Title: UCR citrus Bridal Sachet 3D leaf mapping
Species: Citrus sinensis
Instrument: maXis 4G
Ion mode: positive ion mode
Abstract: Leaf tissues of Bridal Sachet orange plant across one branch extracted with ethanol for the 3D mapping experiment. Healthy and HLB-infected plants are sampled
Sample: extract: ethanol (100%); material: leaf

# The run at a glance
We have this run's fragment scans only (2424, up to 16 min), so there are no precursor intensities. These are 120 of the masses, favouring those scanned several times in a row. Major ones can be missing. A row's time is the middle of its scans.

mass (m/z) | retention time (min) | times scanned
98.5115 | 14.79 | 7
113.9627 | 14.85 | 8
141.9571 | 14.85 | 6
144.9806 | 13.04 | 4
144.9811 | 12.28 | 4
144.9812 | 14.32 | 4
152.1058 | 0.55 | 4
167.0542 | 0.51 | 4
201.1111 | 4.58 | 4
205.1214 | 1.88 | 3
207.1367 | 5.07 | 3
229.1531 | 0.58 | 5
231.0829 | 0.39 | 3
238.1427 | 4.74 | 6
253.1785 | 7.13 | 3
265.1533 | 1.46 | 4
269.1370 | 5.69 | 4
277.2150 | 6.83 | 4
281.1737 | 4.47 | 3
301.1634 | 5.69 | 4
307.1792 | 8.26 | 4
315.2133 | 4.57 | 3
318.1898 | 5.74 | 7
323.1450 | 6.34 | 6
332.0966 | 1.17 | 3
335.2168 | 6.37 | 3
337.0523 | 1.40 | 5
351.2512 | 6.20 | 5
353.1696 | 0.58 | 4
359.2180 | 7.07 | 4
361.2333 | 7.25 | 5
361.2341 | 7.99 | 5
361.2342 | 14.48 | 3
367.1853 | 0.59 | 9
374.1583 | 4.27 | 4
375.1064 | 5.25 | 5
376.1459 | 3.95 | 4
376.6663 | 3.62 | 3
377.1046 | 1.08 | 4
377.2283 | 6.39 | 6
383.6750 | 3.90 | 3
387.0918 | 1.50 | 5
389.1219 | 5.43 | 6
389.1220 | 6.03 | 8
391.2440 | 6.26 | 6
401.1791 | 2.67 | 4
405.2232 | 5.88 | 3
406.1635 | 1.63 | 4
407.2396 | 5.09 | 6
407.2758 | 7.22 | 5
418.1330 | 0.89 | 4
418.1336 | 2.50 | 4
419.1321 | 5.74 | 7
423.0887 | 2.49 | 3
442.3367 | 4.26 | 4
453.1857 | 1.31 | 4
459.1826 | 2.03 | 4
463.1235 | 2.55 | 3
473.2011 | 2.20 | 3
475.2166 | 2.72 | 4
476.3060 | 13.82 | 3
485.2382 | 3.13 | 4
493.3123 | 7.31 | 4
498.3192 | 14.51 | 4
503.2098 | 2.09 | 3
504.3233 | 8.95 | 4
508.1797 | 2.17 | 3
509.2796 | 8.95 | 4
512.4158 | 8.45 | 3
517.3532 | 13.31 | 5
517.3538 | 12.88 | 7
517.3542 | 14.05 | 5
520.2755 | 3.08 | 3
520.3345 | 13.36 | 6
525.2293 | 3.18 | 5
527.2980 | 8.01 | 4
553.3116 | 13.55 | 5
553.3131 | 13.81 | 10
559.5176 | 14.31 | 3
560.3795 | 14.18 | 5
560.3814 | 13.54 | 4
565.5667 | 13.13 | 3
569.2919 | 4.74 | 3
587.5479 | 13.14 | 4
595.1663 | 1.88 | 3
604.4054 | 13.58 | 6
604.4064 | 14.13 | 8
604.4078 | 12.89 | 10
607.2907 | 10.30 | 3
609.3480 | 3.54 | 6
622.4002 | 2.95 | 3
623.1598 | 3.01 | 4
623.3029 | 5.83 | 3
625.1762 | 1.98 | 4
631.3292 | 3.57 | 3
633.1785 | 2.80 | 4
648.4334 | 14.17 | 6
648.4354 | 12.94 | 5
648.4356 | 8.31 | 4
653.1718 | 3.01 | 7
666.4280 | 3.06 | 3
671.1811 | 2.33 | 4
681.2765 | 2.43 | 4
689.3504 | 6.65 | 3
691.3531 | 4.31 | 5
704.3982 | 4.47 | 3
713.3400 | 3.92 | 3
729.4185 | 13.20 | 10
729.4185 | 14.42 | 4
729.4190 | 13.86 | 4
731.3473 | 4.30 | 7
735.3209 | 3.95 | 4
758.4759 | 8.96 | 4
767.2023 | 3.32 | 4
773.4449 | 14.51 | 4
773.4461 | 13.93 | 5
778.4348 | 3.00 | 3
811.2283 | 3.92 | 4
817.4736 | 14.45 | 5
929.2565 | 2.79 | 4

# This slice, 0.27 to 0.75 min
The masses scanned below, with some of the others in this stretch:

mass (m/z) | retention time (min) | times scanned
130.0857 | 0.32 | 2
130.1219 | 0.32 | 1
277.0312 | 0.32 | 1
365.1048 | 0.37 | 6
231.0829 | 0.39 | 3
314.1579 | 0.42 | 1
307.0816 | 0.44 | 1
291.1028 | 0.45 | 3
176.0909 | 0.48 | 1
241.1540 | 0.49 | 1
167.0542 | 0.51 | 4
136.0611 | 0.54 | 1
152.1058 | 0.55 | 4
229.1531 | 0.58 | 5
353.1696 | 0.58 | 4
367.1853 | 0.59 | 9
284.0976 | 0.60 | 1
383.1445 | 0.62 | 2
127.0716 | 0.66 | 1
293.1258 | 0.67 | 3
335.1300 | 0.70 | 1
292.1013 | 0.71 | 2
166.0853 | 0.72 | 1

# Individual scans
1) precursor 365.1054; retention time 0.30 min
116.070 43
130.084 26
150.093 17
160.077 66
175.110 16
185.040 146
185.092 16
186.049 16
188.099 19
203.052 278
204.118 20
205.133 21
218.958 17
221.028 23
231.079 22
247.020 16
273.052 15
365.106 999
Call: Mass differences fit C6H10O5 to 203.052, C6H12O6 to 185.040. Composition C12H22NaO11+; not identified further. This scan alone may not settle the call. Estimated probability 0.97.

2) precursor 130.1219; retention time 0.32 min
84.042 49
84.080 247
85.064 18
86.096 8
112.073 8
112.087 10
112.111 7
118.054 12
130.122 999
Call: Mass differences fit C2H6O to 84.080. Likely formula C7H15NO ([M+H]+, ion C7H16NO+). Estimated probability 0.85.

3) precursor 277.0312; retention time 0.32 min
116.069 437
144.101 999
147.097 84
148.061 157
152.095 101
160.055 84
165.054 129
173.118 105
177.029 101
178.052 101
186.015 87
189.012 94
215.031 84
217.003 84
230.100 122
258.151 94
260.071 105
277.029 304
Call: Small ions: 116.069 C5H10NO2+.

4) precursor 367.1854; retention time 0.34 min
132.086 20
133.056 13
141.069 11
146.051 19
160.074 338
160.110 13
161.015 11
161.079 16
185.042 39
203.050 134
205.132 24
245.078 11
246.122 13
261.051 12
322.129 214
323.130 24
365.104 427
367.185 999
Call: Mass differences fit C2H7N to 322.129. Likely formula C18H26N2O6 ([M+H]+, ion C18H27N2O6+).

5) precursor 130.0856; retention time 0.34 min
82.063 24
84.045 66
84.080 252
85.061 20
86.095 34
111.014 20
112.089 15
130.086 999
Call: Mass differences fit CO2 to 86.095, CH2O2 to 84.080, C2H6O to 84.045. Likely formula C6H11NO2 ([M+H]+, ion C6H12NO2+). Estimated probability 0.86. Likely class: Carboxylic acids and derivatives.
Chance of each structure for C6H11NO2 [M+H]+:
  26% Pipecolic acid, O=C(O)C1CCCCN1
  8% cycloleucine, NC1(C(=O)O)CCCC1
  3% N-Methyl-L-proline, CN1CCCC1C(=O)O
  63% not listed

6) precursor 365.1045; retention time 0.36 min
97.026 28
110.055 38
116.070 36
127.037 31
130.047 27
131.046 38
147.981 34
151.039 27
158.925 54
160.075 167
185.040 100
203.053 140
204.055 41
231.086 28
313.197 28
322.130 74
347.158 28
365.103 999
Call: Mass differences fit C6H10O5 to 203.053, C6H12O6 to 185.040. Best ion formula, uncertain: C12H22NaO11+. This scan alone may not settle the call.

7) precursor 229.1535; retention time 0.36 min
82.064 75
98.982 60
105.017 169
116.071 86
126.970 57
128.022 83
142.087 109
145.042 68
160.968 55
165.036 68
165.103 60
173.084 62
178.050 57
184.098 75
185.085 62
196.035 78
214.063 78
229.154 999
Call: Small ions: 116.071 C5H10NO2+.

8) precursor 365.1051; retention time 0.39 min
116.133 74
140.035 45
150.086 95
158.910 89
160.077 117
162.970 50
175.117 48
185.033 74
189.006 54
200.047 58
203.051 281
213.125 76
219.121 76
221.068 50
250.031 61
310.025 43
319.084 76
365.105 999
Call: Mass differences fit C6H10O5 to 203.051. Composition C12H22NaO11+; not identified further. This scan alone may not settle the call.

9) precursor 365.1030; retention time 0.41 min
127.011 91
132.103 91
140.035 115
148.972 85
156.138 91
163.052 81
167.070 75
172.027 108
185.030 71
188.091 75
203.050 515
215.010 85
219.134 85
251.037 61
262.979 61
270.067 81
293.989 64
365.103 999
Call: Mass differences fit C6H10O5 to 203.050. Composition C12H22NaO11+; not identified further. This scan alone may not settle the call.

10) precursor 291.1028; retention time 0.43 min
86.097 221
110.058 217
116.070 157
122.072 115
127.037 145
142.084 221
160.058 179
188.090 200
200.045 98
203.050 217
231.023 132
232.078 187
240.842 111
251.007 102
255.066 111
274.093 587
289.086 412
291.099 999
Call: Small ions: 116.070 C5H10NO2+, 86.097 C5H12N+.

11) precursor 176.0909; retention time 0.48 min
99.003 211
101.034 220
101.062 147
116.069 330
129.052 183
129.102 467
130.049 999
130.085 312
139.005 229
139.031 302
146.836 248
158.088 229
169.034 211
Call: Mass differences fit CH2O2 to 130.085, C2H6O to 130.049, C2H4O2 to 116.069. Small ions: 116.069 C5H10NO2+.

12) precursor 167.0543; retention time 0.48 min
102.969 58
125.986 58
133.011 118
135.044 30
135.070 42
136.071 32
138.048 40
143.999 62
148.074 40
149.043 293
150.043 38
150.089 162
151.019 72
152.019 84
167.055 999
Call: Mass differences fit H2O to 149.043. Best ion formula, uncertain: C5H11O6+. This scan alone may not settle the call.

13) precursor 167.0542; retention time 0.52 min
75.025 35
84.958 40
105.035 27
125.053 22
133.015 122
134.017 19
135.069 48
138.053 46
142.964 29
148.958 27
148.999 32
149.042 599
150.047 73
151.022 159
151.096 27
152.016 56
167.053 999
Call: Mass differences fit H2O to 149.042. Best ion formula, uncertain: C5H11O6+. This scan alone may not settle the call.

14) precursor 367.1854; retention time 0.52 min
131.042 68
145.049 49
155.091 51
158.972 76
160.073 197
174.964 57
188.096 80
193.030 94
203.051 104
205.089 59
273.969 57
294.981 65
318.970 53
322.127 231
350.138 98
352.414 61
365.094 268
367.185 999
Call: Mass differences fit C2H7N to 322.127. Composition C18H27N2O6+; not identified further. This scan alone may not settle the call.

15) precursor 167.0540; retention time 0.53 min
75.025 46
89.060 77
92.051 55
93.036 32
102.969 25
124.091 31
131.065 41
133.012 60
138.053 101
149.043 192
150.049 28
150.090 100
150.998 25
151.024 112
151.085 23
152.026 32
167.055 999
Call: Mass differences fit H2O to 149.043. Likely formula C5H10O6 ([M+H]+, ion C5H11O6+). This scan alone may not settle the call. Estimated probability 0.77.
Chance of each structure for C5H10O6 [M+H]+:
  24% Xylonic acid, O=C(O)C(O)C(O)C(O)CO
  5% Xylan,Birch, OC1OC(O)C(O)C(O)C1O
  71% not listed

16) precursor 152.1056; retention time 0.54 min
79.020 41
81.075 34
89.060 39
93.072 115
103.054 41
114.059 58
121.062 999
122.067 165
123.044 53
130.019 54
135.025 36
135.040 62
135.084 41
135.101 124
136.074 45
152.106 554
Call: Best ion formula, uncertain: C9H14NO+. This scan alone may not settle the call. Much of the strong signal is not assigned to this ion.

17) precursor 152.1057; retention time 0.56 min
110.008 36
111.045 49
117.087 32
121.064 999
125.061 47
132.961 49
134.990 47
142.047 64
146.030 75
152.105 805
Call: Mass differences fit CH5N to 121.064. Composition C9H14NO+; not identified further. This scan alone may not settle the call. Estimated probability 0.90.

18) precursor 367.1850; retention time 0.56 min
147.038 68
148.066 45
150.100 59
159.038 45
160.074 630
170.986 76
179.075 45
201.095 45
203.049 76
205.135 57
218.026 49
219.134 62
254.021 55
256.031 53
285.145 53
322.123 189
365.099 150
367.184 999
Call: Likely formula C18H26N2O6 ([M+H]+, ion C18H27N2O6+). This scan alone may not settle the call. Estimated probability 0.93.
Chance of each structure for C18H26N2O6 [M+H]+:
  48% CN(C)CCc1c[nH]c2ccc(OC3OC(CO)C(O)C(O)C3O)cc12
  17% CN(C)CCc1c[nH]c2cc(OC3OC(CO)C(O)C(O)C3O)ccc12
  35% not listed

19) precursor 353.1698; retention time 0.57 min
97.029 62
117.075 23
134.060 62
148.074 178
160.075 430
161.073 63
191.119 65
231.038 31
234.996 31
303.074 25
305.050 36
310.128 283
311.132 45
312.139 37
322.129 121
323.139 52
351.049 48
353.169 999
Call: Mass differences fit CH5N to 322.129, C6H10O5 to 191.119. [M+H]+ of C17H24N2O6; a weak lead is CNCCc1c[nH]c2ccc(OC3OC(CO)C(O)C(O)C3O)cc12 or something close to it. This scan alone may not settle the call. Estimated probability 0.58.

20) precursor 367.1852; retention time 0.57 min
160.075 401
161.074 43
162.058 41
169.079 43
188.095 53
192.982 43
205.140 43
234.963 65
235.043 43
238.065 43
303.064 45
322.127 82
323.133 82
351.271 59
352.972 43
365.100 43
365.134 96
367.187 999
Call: Mass differences fit C2H7N to 322.127. Composition C18H27N2O6+; not identified further. This scan alone may not settle the call.

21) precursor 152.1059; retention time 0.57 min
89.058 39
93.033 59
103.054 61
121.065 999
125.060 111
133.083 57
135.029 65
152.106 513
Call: Best ion formula, uncertain: C9H14NO+. This scan alone may not settle the call. Estimated probability 0.87.

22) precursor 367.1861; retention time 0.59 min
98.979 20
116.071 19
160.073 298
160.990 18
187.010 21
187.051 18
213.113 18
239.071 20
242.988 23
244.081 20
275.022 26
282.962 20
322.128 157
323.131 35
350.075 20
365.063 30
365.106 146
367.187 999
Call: Mass differences fit C2H7N to 322.128. Likely formula C18H26N2O6 ([M+H]+, ion C18H27N2O6+). This scan alone may not settle the call. Estimated probability 0.93.
Chance of each structure for C18H26N2O6 [M+H]+:
  48% CN(C)CCc1c[nH]c2ccc(OC3OC(CO)C(O)C(O)C3O)cc12
  17% CN(C)CCc1c[nH]c2cc(OC3OC(CO)C(O)C(O)C3O)ccc12
  35% not listed

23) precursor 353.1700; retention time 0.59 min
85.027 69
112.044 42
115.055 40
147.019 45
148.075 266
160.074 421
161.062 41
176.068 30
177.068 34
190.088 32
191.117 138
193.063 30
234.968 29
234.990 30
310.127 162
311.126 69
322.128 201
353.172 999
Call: Mass differences fit CH5N to 322.128, C6H10O5 to 191.117. [M+H]+ of C17H24N2O6; a weak lead is CNCCc1c[nH]c2ccc(OC3OC(CO)C(O)C(O)C3O)cc12 or something close to it. This scan alone may not settle the call. Estimated probability 0.58.

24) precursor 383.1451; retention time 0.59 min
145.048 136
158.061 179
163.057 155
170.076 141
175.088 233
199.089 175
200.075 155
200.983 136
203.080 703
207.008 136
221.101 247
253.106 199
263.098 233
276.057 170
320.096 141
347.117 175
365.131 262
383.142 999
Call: Mass differences fit H2O to 365.131, C6H12O6 to 203.080.

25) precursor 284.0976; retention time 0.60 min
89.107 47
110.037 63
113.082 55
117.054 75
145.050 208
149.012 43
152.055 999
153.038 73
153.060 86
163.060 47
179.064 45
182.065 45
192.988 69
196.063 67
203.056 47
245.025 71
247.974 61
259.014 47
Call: Mass differences fit C5H8O4 to 152.055. [M+H]+ of C10H13N5O5; probably Guanosine, Nc1nc2c(ncn2C2OC(CO)C(O)C2O)c(=O)[nH]1 or a near isomer. Estimated probability 0.80.
Chance of each structure for C10H13N5O5 [M+H]+:
  18% Guanosine, Nc1nc2c(ncn2C2OC(CO)C(O)C2O)c(=O)[nH]1
  6% Crotonoside, Nc1nc(O)nc2c1ncn2C1OC(CO)C(O)C1O
  5% Nc1nc2c(ncn2CC2OC(O)C(O)C2O)c(=O)[nH]1
  71% not listed

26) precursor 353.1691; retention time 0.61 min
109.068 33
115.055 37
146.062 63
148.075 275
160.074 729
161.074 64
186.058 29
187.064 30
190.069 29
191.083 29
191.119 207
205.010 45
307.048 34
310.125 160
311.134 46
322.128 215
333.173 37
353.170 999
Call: Mass differences fit CH5N to 322.128. [M+H]+ of C17H24N2O6; a weak lead is CNCCc1c[nH]c2ccc(OC3OC(CO)C(O)C(O)C3O)cc12 or something close to it. Estimated probability 0.60.

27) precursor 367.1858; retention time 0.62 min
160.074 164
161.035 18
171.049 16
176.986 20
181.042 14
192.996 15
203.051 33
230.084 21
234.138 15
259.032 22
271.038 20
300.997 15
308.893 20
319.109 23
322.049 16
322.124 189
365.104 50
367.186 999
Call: Likely formula C18H26N2O6 ([M+H]+, ion C18H27N2O6+). This scan alone may not settle the call. Estimated probability 0.93.
Chance of each structure for C18H26N2O6 [M+H]+:
  48% CN(C)CCc1c[nH]c2ccc(OC3OC(CO)C(O)C(O)C3O)cc12
  17% CN(C)CCc1c[nH]c2cc(OC3OC(CO)C(O)C(O)C3O)ccc12
  35% not listed

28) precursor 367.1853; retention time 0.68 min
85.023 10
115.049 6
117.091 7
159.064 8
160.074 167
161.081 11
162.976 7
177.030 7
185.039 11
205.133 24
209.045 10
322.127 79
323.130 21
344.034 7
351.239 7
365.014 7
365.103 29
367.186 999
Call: Mass differences fit C2H7N to 322.127, C6H10O5 to 205.133. [M+H]+ of C18H26N2O6; a weak lead is CN(C)CCc1c[nH]c2ccc(OC3OC(CO)C(O)C(O)C3O)cc12 or something close to it. Estimated probability 0.51.

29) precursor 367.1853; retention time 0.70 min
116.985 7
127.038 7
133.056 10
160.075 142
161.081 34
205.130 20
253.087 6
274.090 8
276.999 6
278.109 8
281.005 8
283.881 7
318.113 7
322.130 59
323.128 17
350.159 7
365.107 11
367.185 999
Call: Mass differences fit C6H10O5 to 205.130. [M+H]+ of C18H26N2O6; a weak lead is CN(C)CCc1c[nH]c2ccc(OC3OC(CO)C(O)C(O)C3O)cc12 or something close to it. Estimated probability 0.52.

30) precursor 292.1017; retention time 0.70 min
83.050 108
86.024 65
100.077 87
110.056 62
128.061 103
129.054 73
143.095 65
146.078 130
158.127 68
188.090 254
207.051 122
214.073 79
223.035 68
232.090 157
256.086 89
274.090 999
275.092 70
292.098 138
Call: Mass differences fit H2O to 274.090. Likely formula C11H17NO8 ([M+H]+, ion C11H18NO8+). Estimated probability 0.82.
Chance of each structure:
  32% 5-N-Acetyl-2-deoxy-2,3-didehydro-neuraminic acid, CC(=O)NC1C(O)C=C(C(=O)O)OC1C(O)C(O)CO as [M+H]+
  7% N-acetylneuraminate, CC(=O)NC1C(O)CC(O)(C(=O)O)OC1C(O)C(O)CO as [M+H-H2O]+
  61% not listed

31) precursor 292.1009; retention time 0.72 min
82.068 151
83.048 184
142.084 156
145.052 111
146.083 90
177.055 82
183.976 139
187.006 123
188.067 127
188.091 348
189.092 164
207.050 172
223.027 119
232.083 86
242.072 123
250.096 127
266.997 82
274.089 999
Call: Mass differences fit H2O to 274.089. Likely formula C11H17NO8 ([M+H]+, ion C11H18NO8+). This scan alone may not settle the call. Estimated probability 0.77.
Chance of each structure:
  26% 5-N-Acetyl-2-deoxy-2,3-didehydro-neuraminic acid, CC(=O)NC1C(O)C=C(C(=O)O)OC1C(O)C(O)CO as [M+H]+
  5% N-acetylneuraminate, CC(=O)NC1C(O)CC(O)(C(=O)O)OC1C(O)C(O)CO as [M+H-H2O]+
  69% not listed

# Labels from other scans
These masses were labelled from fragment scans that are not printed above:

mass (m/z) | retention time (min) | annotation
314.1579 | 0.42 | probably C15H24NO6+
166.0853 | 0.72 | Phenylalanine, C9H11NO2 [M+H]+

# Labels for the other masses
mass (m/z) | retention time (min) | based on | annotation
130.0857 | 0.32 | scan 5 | probably C6H11NO2 [M+H]+
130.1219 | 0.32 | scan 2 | probably C7H15NO [M+H]+
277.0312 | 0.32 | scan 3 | unknown
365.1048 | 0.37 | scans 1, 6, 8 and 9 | probably C12H22NaO11+
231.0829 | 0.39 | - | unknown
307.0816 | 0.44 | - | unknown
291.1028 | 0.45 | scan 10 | unknown
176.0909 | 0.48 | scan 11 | unknown
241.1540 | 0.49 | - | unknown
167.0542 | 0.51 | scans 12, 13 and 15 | probably C5H10O6 [M+H]+
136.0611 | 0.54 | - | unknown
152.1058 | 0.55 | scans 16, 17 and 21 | tentatively C9H14NO+ (the spectrum may be mixed)
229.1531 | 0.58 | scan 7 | unknown
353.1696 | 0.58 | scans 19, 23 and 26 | tentatively CNCCc1c[nH]c2ccc(OC3OC(CO)C(O)C(O)C3O)cc12 or an isomer, C17H24N2O6 [M+H]+
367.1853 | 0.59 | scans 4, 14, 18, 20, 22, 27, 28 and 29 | tentatively CN(C)CCc1c[nH]c2ccc(OC3OC(CO)C(O)C(O)C3O)cc12 or an isomer, C18H26N2O6 [M+H]+
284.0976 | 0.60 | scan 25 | likely Guanosine or an isomer, C10H13N5O5 [M+H]+
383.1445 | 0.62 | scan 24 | unknown
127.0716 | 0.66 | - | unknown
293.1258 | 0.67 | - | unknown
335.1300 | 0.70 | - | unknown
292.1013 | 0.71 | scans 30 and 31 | probably C11H17NO8 [M+H]+